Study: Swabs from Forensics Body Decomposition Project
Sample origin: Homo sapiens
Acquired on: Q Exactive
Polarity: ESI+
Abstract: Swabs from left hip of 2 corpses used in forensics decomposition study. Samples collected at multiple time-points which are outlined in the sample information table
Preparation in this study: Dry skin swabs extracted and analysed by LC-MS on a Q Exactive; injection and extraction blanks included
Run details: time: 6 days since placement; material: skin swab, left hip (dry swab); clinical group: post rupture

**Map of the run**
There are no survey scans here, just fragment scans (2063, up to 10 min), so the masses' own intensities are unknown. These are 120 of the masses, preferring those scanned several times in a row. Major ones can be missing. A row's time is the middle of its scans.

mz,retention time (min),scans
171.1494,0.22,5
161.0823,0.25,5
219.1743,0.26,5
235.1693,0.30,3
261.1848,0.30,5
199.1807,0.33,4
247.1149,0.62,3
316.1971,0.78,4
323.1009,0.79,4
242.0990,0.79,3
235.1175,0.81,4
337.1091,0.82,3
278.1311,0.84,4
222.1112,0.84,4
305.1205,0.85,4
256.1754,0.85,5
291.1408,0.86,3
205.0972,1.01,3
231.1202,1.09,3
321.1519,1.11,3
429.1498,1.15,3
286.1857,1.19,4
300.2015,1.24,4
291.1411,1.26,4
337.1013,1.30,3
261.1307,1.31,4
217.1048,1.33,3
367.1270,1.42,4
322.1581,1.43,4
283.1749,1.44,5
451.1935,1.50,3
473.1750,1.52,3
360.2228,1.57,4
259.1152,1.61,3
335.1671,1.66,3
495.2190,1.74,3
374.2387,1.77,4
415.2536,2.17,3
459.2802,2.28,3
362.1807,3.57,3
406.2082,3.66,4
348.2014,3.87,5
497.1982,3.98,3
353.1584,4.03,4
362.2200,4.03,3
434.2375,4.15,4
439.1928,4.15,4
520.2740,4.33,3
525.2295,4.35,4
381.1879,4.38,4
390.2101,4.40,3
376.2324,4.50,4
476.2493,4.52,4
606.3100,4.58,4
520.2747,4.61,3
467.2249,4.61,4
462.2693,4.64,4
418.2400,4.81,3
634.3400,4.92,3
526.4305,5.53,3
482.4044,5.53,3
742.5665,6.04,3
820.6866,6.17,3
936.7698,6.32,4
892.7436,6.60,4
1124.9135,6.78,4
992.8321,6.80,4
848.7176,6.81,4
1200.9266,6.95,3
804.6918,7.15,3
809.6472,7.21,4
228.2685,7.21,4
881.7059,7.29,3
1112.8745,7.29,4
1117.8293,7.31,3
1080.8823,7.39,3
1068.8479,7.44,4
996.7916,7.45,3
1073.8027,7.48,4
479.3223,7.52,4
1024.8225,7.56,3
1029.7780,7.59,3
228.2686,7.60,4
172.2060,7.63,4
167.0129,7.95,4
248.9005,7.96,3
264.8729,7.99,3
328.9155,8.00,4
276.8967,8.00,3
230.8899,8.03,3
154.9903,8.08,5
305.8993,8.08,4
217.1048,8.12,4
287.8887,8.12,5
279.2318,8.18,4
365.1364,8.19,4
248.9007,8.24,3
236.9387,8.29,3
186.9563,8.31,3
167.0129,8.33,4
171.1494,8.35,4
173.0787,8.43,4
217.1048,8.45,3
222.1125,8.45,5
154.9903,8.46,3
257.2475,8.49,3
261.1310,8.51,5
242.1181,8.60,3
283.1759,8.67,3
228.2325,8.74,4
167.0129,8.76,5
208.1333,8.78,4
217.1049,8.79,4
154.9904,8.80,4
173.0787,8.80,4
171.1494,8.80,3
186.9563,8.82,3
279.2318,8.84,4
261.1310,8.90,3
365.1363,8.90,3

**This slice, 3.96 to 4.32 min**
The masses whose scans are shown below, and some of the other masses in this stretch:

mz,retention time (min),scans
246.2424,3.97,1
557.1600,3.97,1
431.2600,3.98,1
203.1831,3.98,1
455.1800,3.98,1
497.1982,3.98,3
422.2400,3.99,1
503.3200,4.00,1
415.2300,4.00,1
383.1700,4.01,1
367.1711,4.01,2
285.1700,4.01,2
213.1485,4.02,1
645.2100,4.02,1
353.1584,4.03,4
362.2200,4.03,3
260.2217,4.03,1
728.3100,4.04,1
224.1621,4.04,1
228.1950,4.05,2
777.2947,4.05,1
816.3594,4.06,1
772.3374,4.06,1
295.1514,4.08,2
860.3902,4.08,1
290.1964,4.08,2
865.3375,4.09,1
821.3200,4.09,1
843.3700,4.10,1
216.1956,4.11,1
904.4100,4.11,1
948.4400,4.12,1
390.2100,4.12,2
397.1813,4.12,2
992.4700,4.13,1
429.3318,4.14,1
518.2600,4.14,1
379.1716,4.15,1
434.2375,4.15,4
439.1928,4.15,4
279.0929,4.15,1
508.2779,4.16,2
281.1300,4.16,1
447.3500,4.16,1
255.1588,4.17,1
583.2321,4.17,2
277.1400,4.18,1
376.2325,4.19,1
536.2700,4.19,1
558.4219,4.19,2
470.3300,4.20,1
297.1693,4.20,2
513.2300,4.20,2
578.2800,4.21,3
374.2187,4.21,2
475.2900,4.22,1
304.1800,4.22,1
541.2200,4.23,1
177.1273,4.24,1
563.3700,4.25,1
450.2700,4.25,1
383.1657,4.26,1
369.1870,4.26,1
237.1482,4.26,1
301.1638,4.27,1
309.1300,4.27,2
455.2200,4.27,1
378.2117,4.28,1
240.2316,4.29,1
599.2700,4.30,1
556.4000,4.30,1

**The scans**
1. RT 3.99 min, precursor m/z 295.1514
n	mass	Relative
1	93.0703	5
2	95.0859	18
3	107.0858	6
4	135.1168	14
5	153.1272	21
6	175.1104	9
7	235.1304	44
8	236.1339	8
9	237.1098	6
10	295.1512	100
Likely formula C14H24O5 ([M+Na]+, ion C14H24NaO5+). This scan alone may not settle the call.
Annotated peaks: 93.0703 = C7H9+; 95.0859 = C7H11+; 107.0858 = C8H11+; 135.1168 = C10H15+; 153.1272 = C10H17O+; 235.1304 = C12H20NaO3+; 237.1098 = C11H18NaO4+; 295.1512 = C14H24NaO5+ precursor

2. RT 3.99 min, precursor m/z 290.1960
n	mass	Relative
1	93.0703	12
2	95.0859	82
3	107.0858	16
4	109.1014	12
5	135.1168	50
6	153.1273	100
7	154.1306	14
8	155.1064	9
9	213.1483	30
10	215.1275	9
Comes out with scan 1, and together they fit one molecule, C14H24O5, as [M+Na]+ there and [M+NH4]+ here. That would make the ion C14H28NO5+.
Annotated peaks: 93.0703 = C7H9+; 95.0859 = C7H11+; 107.0858 = C8H11+; 109.1014 = C8H13+; 135.1168 = C10H15+; 153.1273 = C10H17O+; 155.1064 = C9H15O2+; 213.1483 = C12H21O3+; 215.1275 = C11H19O4+

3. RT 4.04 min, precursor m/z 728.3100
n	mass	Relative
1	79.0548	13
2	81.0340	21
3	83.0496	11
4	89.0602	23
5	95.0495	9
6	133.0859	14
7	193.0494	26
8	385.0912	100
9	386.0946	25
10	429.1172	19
Likely formula C34H46O16 ([M+NH4]+, ion C34H50NO16+).
Chance of each structure for C34H46O16 [M+NH4]+: O=C(OCCOCCOCCOCCO)c1ccc(C(=O)OCCOC(=O)c2ccc(C(=O)OCCOCCOCCOCCO)cc2)cc1 (in silico): 10%; O=C(OCCOCCOCCOCCO)c1cccc(C(=O)OCCOC(=O)c2cccc(C(=O)OCCOCCOCCOCCO)c2)c1 (in silico): 3%; not listed: 87%
Annotated peaks: 79.0548 = C6H7+; 81.0340 = C5H5O+; 83.0496 = C5H7O+; 89.0602 = C4H9O2+; 95.0495 = C6H7O+; 193.0494 = C10H9O4+; 385.0912 = C20H17O8+

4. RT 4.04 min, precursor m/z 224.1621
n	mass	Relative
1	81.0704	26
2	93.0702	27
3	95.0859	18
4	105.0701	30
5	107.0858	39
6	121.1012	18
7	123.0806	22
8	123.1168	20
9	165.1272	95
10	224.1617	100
Likely formula C11H23NO2 ([M+Na]+, ion C11H23NNaO2+). Another ion of the same compound would help confirm this.
Annotated peaks: 81.0704 = C6H9+; 93.0702 = C7H9+; 95.0859 = C7H11+; 105.0701 = C8H9+; 107.0858 = C8H11+; 121.1012 = C9H13+; 123.0806 = C8H11O+; 123.1168 = C9H15+; 165.1272 = C11H17O+; 224.1617 = C11H23NNaO2+ precursor

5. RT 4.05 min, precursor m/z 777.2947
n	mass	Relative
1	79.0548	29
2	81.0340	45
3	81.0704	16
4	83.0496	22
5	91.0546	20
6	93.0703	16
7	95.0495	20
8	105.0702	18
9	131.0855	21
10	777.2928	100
Fragments with one fitting formula: 81.0704 C6H9+, 79.0548 C6H7+. Formula: undetermined. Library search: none.

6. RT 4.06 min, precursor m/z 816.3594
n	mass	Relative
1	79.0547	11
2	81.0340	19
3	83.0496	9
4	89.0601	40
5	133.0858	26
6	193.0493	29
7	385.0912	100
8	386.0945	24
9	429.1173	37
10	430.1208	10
Likely formula C38H54O18 ([M+NH4]+, ion C38H58NO18+).
Annotated peaks: 79.0547 = C6H7+; 81.0340 = C5H5O+; 83.0496 = C5H7O+; 89.0601 = C4H9O2+; 193.0493 = C10H9O4+; 385.0912 = C20H17O8+

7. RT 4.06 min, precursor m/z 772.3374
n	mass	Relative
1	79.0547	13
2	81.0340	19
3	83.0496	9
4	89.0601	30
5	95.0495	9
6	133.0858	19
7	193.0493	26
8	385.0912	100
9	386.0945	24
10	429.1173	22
Tentative composition C36H54NO17+.
Chance of each structure for C36H50O17 [M+NH4]+: O=C(OCCOCCOCCOCCO)c1ccc(C(=O)OCCOCCOC(=O)c2ccc(C(=O)OCCOCCOCCOCCO)cc2)cc1 (in silico): 10%; not listed: 90%
Annotated peaks: 79.0547 = C6H7+; 81.0340 = C5H5O+; 83.0496 = C5H7O+; 89.0601 = C4H9O2+; 95.0495 = C6H7O+; 193.0493 = C10H9O4+; 385.0912 = C20H17O8+

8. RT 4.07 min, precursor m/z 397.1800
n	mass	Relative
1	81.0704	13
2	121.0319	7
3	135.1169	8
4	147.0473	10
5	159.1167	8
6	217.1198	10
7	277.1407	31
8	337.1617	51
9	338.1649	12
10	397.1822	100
Likely formula C18H30O8 ([M+Na]+, ion C18H30NaO8+). This scan alone may not settle the call.
Annotated peaks: 81.0704 = C6H9+; 135.1169 = C10H15+; 159.1167 = C12H15+; 217.1198 = C12H18NaO2+; 277.1407 = C14H22NaO4+; 337.1617 = C16H26NaO6+; 397.1822 = C18H30NaO8+ precursor

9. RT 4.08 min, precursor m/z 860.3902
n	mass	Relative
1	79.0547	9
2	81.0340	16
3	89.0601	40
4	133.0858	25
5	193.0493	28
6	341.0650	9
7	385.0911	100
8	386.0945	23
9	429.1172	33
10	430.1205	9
Likely formula C40H58O19 ([M+NH4]+, ion C40H62NO19+).
Annotated peaks: 79.0547 = C6H7+; 81.0340 = C5H5O+; 89.0601 = C4H9O2+; 193.0493 = C10H9O4+; 341.0650 = C18H13O7+; 385.0911 = C20H17O8+

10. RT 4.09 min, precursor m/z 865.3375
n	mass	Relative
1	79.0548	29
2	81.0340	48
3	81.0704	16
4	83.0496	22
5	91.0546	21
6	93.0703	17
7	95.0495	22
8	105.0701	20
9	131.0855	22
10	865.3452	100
Likely formula C40H58O19 ([M+Na]+, ion C40H58NaO19+). Another ion of the same compound would help confirm this.
Annotated peaks: 79.0548 = C6H7+; 81.0340 = C5H5O+; 81.0704 = C6H9+; 83.0496 = C5H7O+; 91.0546 = C7H7+; 93.0703 = C7H9+; 95.0495 = C6H7O+; 105.0701 = C8H9+; 131.0855 = C10H11+; 865.3452 = C40H58NaO19+ precursor

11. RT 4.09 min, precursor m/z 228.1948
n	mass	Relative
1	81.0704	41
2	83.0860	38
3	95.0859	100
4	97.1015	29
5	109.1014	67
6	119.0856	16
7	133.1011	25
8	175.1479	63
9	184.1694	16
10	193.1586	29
Composition C13H26NO2+; not identified further.
Annotated peaks: 81.0704 = C6H9+; 83.0860 = C6H11+; 95.0859 = C7H11+; 97.1015 = C7H13+; 109.1014 = C8H13+; 119.0856 = C9H11+; 175.1479 = C13H19+; 184.1694 = C11H22NO+; 193.1586 = C13H21O+

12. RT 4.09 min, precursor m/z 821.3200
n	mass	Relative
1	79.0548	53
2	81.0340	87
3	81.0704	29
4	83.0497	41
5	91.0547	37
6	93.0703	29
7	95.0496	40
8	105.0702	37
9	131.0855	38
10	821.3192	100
Elutes with scan 6, and the two masses fit one molecule, C38H54O18, as [M+NH4]+ there and [M+Na]+ here. That would make the ion C38H54NaO18+.
Annotated peaks: 79.0548 = C6H7+; 81.0340 = C5H5O+; 81.0704 = C6H9+; 83.0497 = C5H7O+; 91.0547 = C7H7+; 93.0703 = C7H9+; 95.0496 = C6H7O+; 105.0702 = C8H9+; 131.0855 = C10H11+; 821.3192 = C38H54NaO18+ precursor

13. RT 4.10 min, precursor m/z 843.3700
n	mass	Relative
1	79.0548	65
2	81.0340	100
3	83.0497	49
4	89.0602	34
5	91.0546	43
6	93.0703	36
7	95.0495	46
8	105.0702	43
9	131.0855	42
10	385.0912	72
Elutes with scan 9, and the two masses fit one molecule, C40H58O19, as [M+NH4]+ there and [M+H]+ here. So this ion is probably C40H59O19+.
Annotated peaks: 79.0548 = C6H7+; 81.0340 = C5H5O+; 83.0497 = C5H7O+; 89.0602 = C4H9O2+; 91.0546 = C7H7+; 93.0703 = C7H9+; 95.0495 = C6H7O+; 105.0702 = C8H9+; 131.0855 = C10H11+; 385.0912 = C20H17O8+

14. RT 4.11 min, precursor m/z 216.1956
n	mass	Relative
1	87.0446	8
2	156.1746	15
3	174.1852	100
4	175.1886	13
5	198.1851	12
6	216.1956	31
Likely formula C12H25NO2 ([M+H]+, ion C12H26NO2+). Class: Carboxylic acids and derivatives.
Chance of each structure for C12H25NO2 [M+H]+: CCCCCCCCN(CCO)C(C)=O (in silico): 20%; not listed: 80%
Annotated peaks: 87.0446 = C4H7O2+; 156.1746 = C10H22N+; 174.1852 = C10H24NO+; 198.1851 = C12H24NO+; 216.1956 = C12H26NO2+ precursor

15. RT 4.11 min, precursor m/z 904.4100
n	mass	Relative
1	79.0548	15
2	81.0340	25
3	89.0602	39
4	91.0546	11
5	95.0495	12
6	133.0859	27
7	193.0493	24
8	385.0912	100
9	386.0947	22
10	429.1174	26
Tentative composition C42H66NO20+.
Annotated peaks: 79.0548 = C6H7+; 81.0340 = C5H5O+; 89.0602 = C4H9O2+; 91.0546 = C7H7+; 95.0495 = C6H7O+; 193.0493 = C10H9O4+; 385.0912 = C20H17O8+

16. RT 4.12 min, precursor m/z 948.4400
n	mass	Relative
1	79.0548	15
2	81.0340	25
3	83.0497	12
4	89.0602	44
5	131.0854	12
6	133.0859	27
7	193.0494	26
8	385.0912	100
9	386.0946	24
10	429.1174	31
Fragments with one fitting formula: 89.0602 C4H9O2+, 79.0548 C6H7+. Commonly read as 89.0602 (polyethylene glycol unit), though other structures fit. Formula: undetermined. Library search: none.

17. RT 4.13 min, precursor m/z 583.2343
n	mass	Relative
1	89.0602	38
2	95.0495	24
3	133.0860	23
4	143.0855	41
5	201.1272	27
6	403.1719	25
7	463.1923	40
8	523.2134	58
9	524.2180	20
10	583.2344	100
Likely formula C26H40O13 ([M+Na]+, ion C26H40NaO13+). Another ion of the same compound would help confirm this.
Annotated peaks: 89.0602 = C4H9O2+; 95.0495 = C6H7O+; 143.0855 = C11H11+; 403.1719 = C20H28NaO7+; 523.2134 = C24H36NaO11+; 583.2344 = C26H40NaO13+ precursor

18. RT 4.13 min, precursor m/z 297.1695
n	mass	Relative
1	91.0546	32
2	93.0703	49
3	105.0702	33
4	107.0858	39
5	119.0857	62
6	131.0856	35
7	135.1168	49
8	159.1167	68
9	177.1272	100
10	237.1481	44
Losses from the precursor: C2H4O2 to 237.1481, C6H10O5 to 135.1168. Candidate ion formulas, none certain: C16H25O5+ 0.64. If C16H25O5+: assigned ions: 237.1481 C14H21O3+, 177.1272 C12H17O+, 159.1167 C12H15+, 135.1168 C10H15+, 131.0856 C10H11+, 119.0857 C9H11+, 107.0858 C8H11+, 105.0702 C8H9+, 93.0703 C7H9+, 91.0546 C7H7+. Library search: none.

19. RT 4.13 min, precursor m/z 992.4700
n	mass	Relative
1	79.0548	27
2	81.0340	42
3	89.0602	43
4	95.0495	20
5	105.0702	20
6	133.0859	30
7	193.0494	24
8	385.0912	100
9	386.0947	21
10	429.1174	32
Likely formula C46H70O22 ([M+NH4]+, ion C46H74NO22+). This scan alone may not settle the call.
Annotated peaks: 79.0548 = C6H7+; 81.0340 = C5H5O+; 89.0602 = C4H9O2+; 95.0495 = C6H7O+; 105.0702 = C8H9+; 193.0494 = C10H9O4+; 385.0912 = C20H17O8+

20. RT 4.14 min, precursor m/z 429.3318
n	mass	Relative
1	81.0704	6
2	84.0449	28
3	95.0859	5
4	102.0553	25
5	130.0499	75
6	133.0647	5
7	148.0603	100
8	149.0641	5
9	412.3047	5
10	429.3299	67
Tentatively the lipid FA 18:1 amide of glutamic acid (C23H41NO5, [M+NH4]+).
Annotated peaks: 81.0704 = C6H9+; 84.0449 = C4H6NO+; 95.0859 = C7H11+; 102.0553 = C4H8NO2+; 130.0499 = C5H8NO3+; 133.0647 = C9H9O+; 148.0603 = C5H10NO4+; 412.3047 = C23H42NO5+; 429.3299 = C23H45N2O5+ precursor

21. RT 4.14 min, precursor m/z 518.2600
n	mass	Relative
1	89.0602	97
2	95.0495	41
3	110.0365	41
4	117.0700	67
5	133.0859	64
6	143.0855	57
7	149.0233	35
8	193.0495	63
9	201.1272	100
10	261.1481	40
Likely formula C24H36O11 ([M+NH4]+, ion C24H40NO11+).
Annotated peaks: 89.0602 = C4H9O2+; 95.0495 = C6H7O+; 117.0700 = C9H9+; 143.0855 = C11H11+; 149.0233 = C8H5O3+; 193.0495 = C10H9O4+; 201.1272 = C14H17O+; 261.1481 = C16H21O3+

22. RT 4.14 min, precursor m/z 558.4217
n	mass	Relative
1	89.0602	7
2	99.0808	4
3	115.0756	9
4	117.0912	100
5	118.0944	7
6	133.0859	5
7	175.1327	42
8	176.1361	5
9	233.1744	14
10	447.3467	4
Tentatively PPG (9), CC(O)COC(C)COC(C)COC(C)COC(C)COC(C)COC(C)COC(C)COC(C)CO (C27H56O10, [M+NH4]+).
Chance of each structure for C27H56O10 [M+NH4]+: PPG (9), CC(O)COC(C)COC(C)COC(C)COC(C)COC(C)COC(C)COC(C)COC(C)CO: 66%; not listed: 34%
Annotated peaks: 89.0602 = C4H9O2+; 99.0808 = C6H11O+; 115.0756 = C6H11O2+; 117.0912 = C6H13O2+; 175.1327 = C9H19O3+; 233.1744 = C12H25O4+

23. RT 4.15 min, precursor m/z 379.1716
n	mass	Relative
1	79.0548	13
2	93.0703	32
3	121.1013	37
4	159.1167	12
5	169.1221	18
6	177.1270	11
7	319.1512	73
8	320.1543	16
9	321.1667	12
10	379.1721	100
Likely formula C18H28O7 ([M+Na]+, ion C18H28NaO7+).
Annotated peaks: 79.0548 = C6H7+; 93.0703 = C7H9+; 121.1013 = C9H13+; 159.1167 = C12H15+; 319.1512 = C16H24NaO5+; 321.1667 = C16H26NaO5+; 379.1721 = C18H28NaO7+ precursor

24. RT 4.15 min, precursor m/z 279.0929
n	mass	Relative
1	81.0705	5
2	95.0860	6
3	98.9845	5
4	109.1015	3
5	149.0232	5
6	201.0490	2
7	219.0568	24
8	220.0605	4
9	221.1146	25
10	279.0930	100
Tentative composition C18H16OP+. This scan alone may not settle the call.

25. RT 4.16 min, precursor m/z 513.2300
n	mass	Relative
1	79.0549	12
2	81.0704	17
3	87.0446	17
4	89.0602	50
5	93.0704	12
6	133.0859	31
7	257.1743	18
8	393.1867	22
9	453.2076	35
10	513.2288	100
Likely formula C23H38O11 ([M+Na]+, ion C23H38NaO11+).
Annotated peaks: 79.0549 = C6H7+; 81.0704 = C6H9+; 87.0446 = C4H7O2+; 89.0602 = C4H9O2+; 93.0704 = C7H9+; 393.1867 = C19H30NaO7+; 453.2076 = C21H34NaO9+; 513.2288 = C23H38NaO11+ precursor

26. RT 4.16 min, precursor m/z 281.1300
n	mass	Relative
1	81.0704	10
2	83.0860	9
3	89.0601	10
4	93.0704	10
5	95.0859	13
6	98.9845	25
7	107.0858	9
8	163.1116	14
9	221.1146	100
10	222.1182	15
Fragments with one fitting formula: 93.0704 C7H9+, 89.0601 C4H9O2+, 83.0860 C6H11+, 81.0704 C6H9+. Formula: undetermined. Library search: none.

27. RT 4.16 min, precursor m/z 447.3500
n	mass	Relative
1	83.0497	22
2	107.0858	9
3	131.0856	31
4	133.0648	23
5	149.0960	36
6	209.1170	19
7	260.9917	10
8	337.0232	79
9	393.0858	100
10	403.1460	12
Tentative composition C28H47O4+. This scan alone may not settle the call. Much of the strong signal is not assigned to this ion.

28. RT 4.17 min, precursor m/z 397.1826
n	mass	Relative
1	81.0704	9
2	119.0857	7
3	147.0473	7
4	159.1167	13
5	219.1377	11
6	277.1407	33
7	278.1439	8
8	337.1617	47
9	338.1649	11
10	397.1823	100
Tentative composition C18H30NaO8+. Another ion of the same compound would help confirm this.
Annotated peaks: 81.0704 = C6H9+; 119.0857 = C9H11+; 159.1167 = C12H15+; 277.1407 = C14H22NaO4+; 337.1617 = C16H26NaO6+; 397.1823 = C18H30NaO8+ precursor

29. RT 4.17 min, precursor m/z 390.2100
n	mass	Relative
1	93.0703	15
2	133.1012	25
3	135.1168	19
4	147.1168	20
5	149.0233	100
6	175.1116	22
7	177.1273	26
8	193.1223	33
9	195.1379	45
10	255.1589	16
Likely formula C18H28O8 ([M+NH4]+, ion C18H32NO8+).
Annotated peaks: 93.0703 = C7H9+; 135.1168 = C10H15+; 147.1168 = C11H15+; 149.0233 = C8H5O3+; 175.1116 = C12H15O+; 177.1273 = C12H17O+; 193.1223 = C12H17O2+; 195.1379 = C12H19O2+; 255.1589 = C14H23O4+

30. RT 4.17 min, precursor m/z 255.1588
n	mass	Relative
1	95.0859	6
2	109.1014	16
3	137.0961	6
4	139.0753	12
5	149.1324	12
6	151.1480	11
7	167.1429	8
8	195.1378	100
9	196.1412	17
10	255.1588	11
Composition C14H23O4+; not identified further.
Annotated peaks: 95.0859 = C7H11+; 109.1014 = C8H13+; 137.0961 = C9H13O+; 139.0753 = C8H11O2+; 149.1324 = C11H17+; 151.1480 = C11H19+; 167.1429 = C11H19O+; 195.1378 = C12H19O2+; 255.1588 = C14H23O4+ precursor

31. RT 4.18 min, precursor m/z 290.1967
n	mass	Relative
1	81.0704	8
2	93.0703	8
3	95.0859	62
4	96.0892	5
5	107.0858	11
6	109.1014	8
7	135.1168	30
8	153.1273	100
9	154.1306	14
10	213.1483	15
Elutes with scan 1, and the two masses fit one molecule, C14H24O5, as [M+Na]+ there and [M+NH4]+ here. The ion is then C14H28NO5+.
Annotated peaks: 81.0704 = C6H9+; 93.0703 = C7H9+; 95.0859 = C7H11+; 107.0858 = C8H11+; 109.1014 = C8H13+; 135.1168 = C10H15+; 153.1273 = C10H17O+; 213.1483 = C12H21O3+

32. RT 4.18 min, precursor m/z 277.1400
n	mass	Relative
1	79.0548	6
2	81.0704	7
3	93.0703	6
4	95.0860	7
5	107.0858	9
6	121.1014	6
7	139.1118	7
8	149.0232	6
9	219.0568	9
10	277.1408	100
Composition C14H22NaO4+; not identified further. Another ion of the same compound would help confirm this.
Annotated peaks: 79.0548 = C6H7+; 81.0704 = C6H9+; 93.0703 = C7H9+; 95.0860 = C7H11+; 107.0858 = C8H11+; 121.1014 = C9H13+; 139.1118 = C9H15O+; 277.1408 = C14H22NaO4+ precursor

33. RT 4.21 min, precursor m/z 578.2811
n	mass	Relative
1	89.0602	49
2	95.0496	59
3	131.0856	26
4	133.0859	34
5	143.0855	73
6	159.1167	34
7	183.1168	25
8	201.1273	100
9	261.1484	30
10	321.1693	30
Elutes with scan 17, and together they fit one molecule, C26H40O13, as [M+Na]+ there and [M+NH4]+ here. So this ion is probably C26H44NO13+.
Annotated peaks: 89.0602 = C4H9O2+; 95.0496 = C6H7O+; 131.0856 = C10H11+; 143.0855 = C11H11+; 159.1167 = C12H15+; 183.1168 = C14H15+; 201.1273 = C14H17O+; 261.1484 = C16H21O3+; 321.1693 = C18H25O5+

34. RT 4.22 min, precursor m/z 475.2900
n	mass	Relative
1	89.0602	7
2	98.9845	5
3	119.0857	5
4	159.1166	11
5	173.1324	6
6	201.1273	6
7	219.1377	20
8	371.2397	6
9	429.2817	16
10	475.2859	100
Likely formula C22H44O9 ([M+Na]+, ion C22H44NaO9+). Another ion of the same compound would help confirm this.
Annotated peaks: 89.0602 = C4H9O2+; 119.0857 = C9H11+; 159.1166 = C12H15+; 173.1324 = C13H17+; 429.2817 = C21H42NaO7+; 475.2859 = C22H44NaO9+ precursor

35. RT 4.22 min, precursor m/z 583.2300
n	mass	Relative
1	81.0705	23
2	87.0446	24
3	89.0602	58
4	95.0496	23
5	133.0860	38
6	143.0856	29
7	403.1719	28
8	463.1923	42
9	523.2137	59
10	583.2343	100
Likely formula C26H40O13 ([M+Na]+, ion C26H40NaO13+). Another ion of the same compound would help confirm this.
Annotated peaks: 81.0705 = C6H9+; 87.0446 = C4H7O2+; 89.0602 = C4H9O2+; 95.0496 = C6H7O+; 143.0856 = C11H11+; 403.1719 = C20H28NaO7+; 523.2137 = C24H36NaO11+; 583.2343 = C26H40NaO13+ precursor

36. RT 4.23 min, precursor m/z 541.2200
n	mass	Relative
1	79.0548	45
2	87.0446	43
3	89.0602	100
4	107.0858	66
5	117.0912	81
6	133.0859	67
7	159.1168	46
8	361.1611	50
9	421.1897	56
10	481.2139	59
Likely formula C24H38O12 ([M+Na]+, ion C24H38NaO12+). Another ion of the same compound would help confirm this.
Annotated peaks: 79.0548 = C6H7+; 87.0446 = C4H7O2+; 89.0602 = C4H9O2+; 107.0858 = C8H11+; 117.0912 = C6H13O2+; 159.1168 = C12H15+; 361.1611 = C18H26NaO6+; 421.1897 = C22H29O8+

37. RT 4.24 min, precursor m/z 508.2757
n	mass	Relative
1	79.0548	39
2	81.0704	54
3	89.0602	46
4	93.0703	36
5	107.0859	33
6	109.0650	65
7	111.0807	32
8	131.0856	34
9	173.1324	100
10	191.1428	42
Appears at about the same time as scan 25, and the two masses fit one molecule, C23H38O11, as [M+Na]+ there and [M+NH4]+ here. That would make the ion C23H42NO11+.
Annotated peaks: 79.0548 = C6H7+; 81.0704 = C6H9+; 89.0602 = C4H9O2+; 93.0703 = C7H9+; 107.0859 = C8H11+; 109.0650 = C7H9O+; 111.0807 = C7H11O+; 131.0856 = C10H11+; 173.1324 = C13H17+; 191.1428 = C13H19O+

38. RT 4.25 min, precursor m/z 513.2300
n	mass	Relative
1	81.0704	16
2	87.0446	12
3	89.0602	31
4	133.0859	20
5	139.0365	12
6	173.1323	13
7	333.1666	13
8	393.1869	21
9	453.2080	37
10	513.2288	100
Likely formula C23H38O11 ([M+Na]+, ion C23H38NaO11+).
Annotated peaks: 81.0704 = C6H9+; 87.0446 = C4H7O2+; 89.0602 = C4H9O2+; 139.0365 = C5H8NaO3+; 333.1666 = C17H26NaO5+; 393.1869 = C19H30NaO7+; 453.2080 = C21H34NaO9+; 513.2288 = C23H38NaO11+ precursor

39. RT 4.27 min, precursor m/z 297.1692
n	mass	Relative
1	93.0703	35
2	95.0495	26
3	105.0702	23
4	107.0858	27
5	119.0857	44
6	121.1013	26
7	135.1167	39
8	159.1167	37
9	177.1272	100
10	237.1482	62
Losses from the precursor: C2H4O2 to 237.1482, C6H10O5 to 135.1167. Candidate ion formulas, none certain: C16H25O5+ 0.61. If C16H25O5+: fragment formulas: 237.1482 C14H21O3+, 177.1272 C12H17O+, 159.1167 C12H15+, 135.1167 C10H15+, 121.1013 C9H13+, 119.0857 C9H11+, 107.0858 C8H11+, 105.0702 C8H9+, 95.0495 C6H7O+, 93.0703 C7H9+. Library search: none.

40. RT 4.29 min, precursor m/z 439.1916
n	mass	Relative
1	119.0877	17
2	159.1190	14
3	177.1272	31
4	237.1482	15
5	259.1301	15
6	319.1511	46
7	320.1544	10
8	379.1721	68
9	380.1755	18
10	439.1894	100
Losses from the precursor: C2H4O2 to 379.1721, C6H12O6 to 259.1301. Formula: undetermined. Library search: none.

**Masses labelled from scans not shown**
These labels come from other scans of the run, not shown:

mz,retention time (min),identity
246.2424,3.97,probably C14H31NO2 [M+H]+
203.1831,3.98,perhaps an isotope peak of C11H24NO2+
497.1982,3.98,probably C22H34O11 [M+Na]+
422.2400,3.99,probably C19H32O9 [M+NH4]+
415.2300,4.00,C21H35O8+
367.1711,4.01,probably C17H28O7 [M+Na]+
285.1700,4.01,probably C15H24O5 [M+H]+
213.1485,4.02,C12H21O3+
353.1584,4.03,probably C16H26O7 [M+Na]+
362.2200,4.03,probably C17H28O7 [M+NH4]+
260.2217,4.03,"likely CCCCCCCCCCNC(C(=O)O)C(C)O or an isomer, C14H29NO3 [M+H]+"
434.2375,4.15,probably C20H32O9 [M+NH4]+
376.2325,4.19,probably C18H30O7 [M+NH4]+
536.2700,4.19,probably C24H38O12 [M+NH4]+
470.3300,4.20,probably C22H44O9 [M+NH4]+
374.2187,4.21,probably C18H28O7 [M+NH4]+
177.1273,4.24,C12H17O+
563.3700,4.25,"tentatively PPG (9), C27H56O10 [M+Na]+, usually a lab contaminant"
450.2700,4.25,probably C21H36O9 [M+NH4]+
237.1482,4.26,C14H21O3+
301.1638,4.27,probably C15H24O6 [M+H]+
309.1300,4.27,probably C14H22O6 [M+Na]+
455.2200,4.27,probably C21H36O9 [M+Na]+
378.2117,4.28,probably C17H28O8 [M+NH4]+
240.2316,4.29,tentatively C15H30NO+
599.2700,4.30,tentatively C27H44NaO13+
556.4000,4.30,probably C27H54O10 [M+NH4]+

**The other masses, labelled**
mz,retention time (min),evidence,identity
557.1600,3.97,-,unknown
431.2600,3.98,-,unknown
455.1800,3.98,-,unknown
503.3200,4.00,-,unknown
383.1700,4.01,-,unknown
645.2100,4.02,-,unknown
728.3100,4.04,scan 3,"probably C34H46O16 [M+NH4]+, in a PEG-type series, so probably a contaminant"
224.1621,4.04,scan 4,probably C11H23NO2 [M+Na]+
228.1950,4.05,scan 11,C13H26NO2+
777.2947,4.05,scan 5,unknown
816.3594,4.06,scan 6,"probably C38H54O18 [M+NH4]+, in a PEG-type series, so probably a contaminant"
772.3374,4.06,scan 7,"tentatively C36H54NO17+, in a PEG-type series, so probably a contaminant"
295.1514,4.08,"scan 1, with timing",probably [M+Na]+ of the molecule that gives 290.1964 (C14H24O5)
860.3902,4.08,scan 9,"probably C40H58O19 [M+NH4]+, in a PEG-type series, so probably a contaminant"
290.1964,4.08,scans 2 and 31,probably C14H24O5 [M+NH4]+
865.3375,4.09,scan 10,probably C40H58O19 [M+Na]+
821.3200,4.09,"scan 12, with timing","probably [M+Na]+ of the molecule that gives 816.3594 (C38H54O18), in a PEG-type series, so probably a contaminant"
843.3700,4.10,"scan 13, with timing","probably [M+H]+ of the molecule that gives 860.3902 (C40H58O19), in a PEG-type series, so probably a contaminant"
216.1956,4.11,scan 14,probably C12H25NO2 [M+H]+
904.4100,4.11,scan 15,"tentatively C42H66NO20+, in a PEG-type series, so probably a contaminant"
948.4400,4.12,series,"probably a PEG-type polymer or detergent, one of a series 44.026 Da apart in neutral mass"
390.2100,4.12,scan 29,probably C18H28O8 [M+NH4]+
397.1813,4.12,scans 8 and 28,probably C18H30O8 [M+Na]+
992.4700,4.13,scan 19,"probably C46H70O22 [M+NH4]+, in a PEG-type series, so probably a contaminant"
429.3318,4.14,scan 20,"tentatively FA 18:1 amide of glutamic acid, C23H41NO5 [M+NH4]+"
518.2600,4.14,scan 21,probably C24H36O11 [M+NH4]+
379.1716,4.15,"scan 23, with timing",probably [M+Na]+ of the molecule that gives 374.2187 (C18H28O7)
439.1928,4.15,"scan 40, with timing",probably [M+Na]+ of the molecule that gives 434.2375 (C20H32O9)
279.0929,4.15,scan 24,tentatively C18H16OP+
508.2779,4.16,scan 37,probably C23H38O11 [M+NH4]+
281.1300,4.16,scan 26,unknown
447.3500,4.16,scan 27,tentatively C28H47O4+ (the spectrum may be mixed)
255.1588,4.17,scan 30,C14H23O4+
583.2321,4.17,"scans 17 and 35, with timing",probably [M+Na]+ of the molecule that gives 578.2800 (C26H40O13)
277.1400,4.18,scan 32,probably C14H22NaO4+
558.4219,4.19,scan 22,"tentatively PPG (9), C27H56O10 [M+NH4]+, usually a lab contaminant"
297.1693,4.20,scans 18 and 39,unknown
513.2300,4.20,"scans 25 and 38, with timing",probably [M+Na]+ of the molecule that gives 508.2779 (C23H38O11)
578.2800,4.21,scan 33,probably C26H40O13 [M+NH4]+
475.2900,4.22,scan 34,probably C22H44O9 [M+Na]+
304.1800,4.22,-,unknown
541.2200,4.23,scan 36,probably C24H38O12 [M+Na]+
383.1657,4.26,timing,probably [M+Na]+ of the molecule that gives 378.2117 (C17H28O8)
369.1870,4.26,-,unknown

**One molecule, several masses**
- At 4.06 min, 2 masses probably come from one molecule, C38H54O18, in a PEG-type series, so probably a contaminant: 816.3594 [M+NH4]+ and 821.3200 [M+Na]+.
- At 4.08 min, 2 masses probably come from one molecule, C40H58O19, in a PEG-type series, so probably a contaminant: 860.3902 [M+NH4]+ and 843.3700 [M+H]+.
- At 4.08 min, 2 masses probably come from one molecule, C14H24O5: 290.1964 [M+NH4]+ and 295.1514 [M+Na]+.
- At 4.15 min, 2 masses probably come from one molecule, C20H32O9: 434.2375 [M+NH4]+ and 439.1928 [M+Na]+.
- At 4.16 min, 2 masses probably come from one molecule, C23H38O11: 508.2779 [M+NH4]+ and 513.2300 [M+Na]+.
- At 4.21 min, 2 masses probably come from one molecule, C26H40O13: 578.2800 [M+NH4]+ and 583.2321 [M+Na]+.
- At 4.21 min, 2 masses probably come from one molecule, C18H28O7: 374.2187 [M+NH4]+ and 379.1716 [M+Na]+.
- At 4.28 min, 2 masses probably come from one molecule, C17H28O8: 378.2117 [M+NH4]+ and 383.1657 [M+Na]+.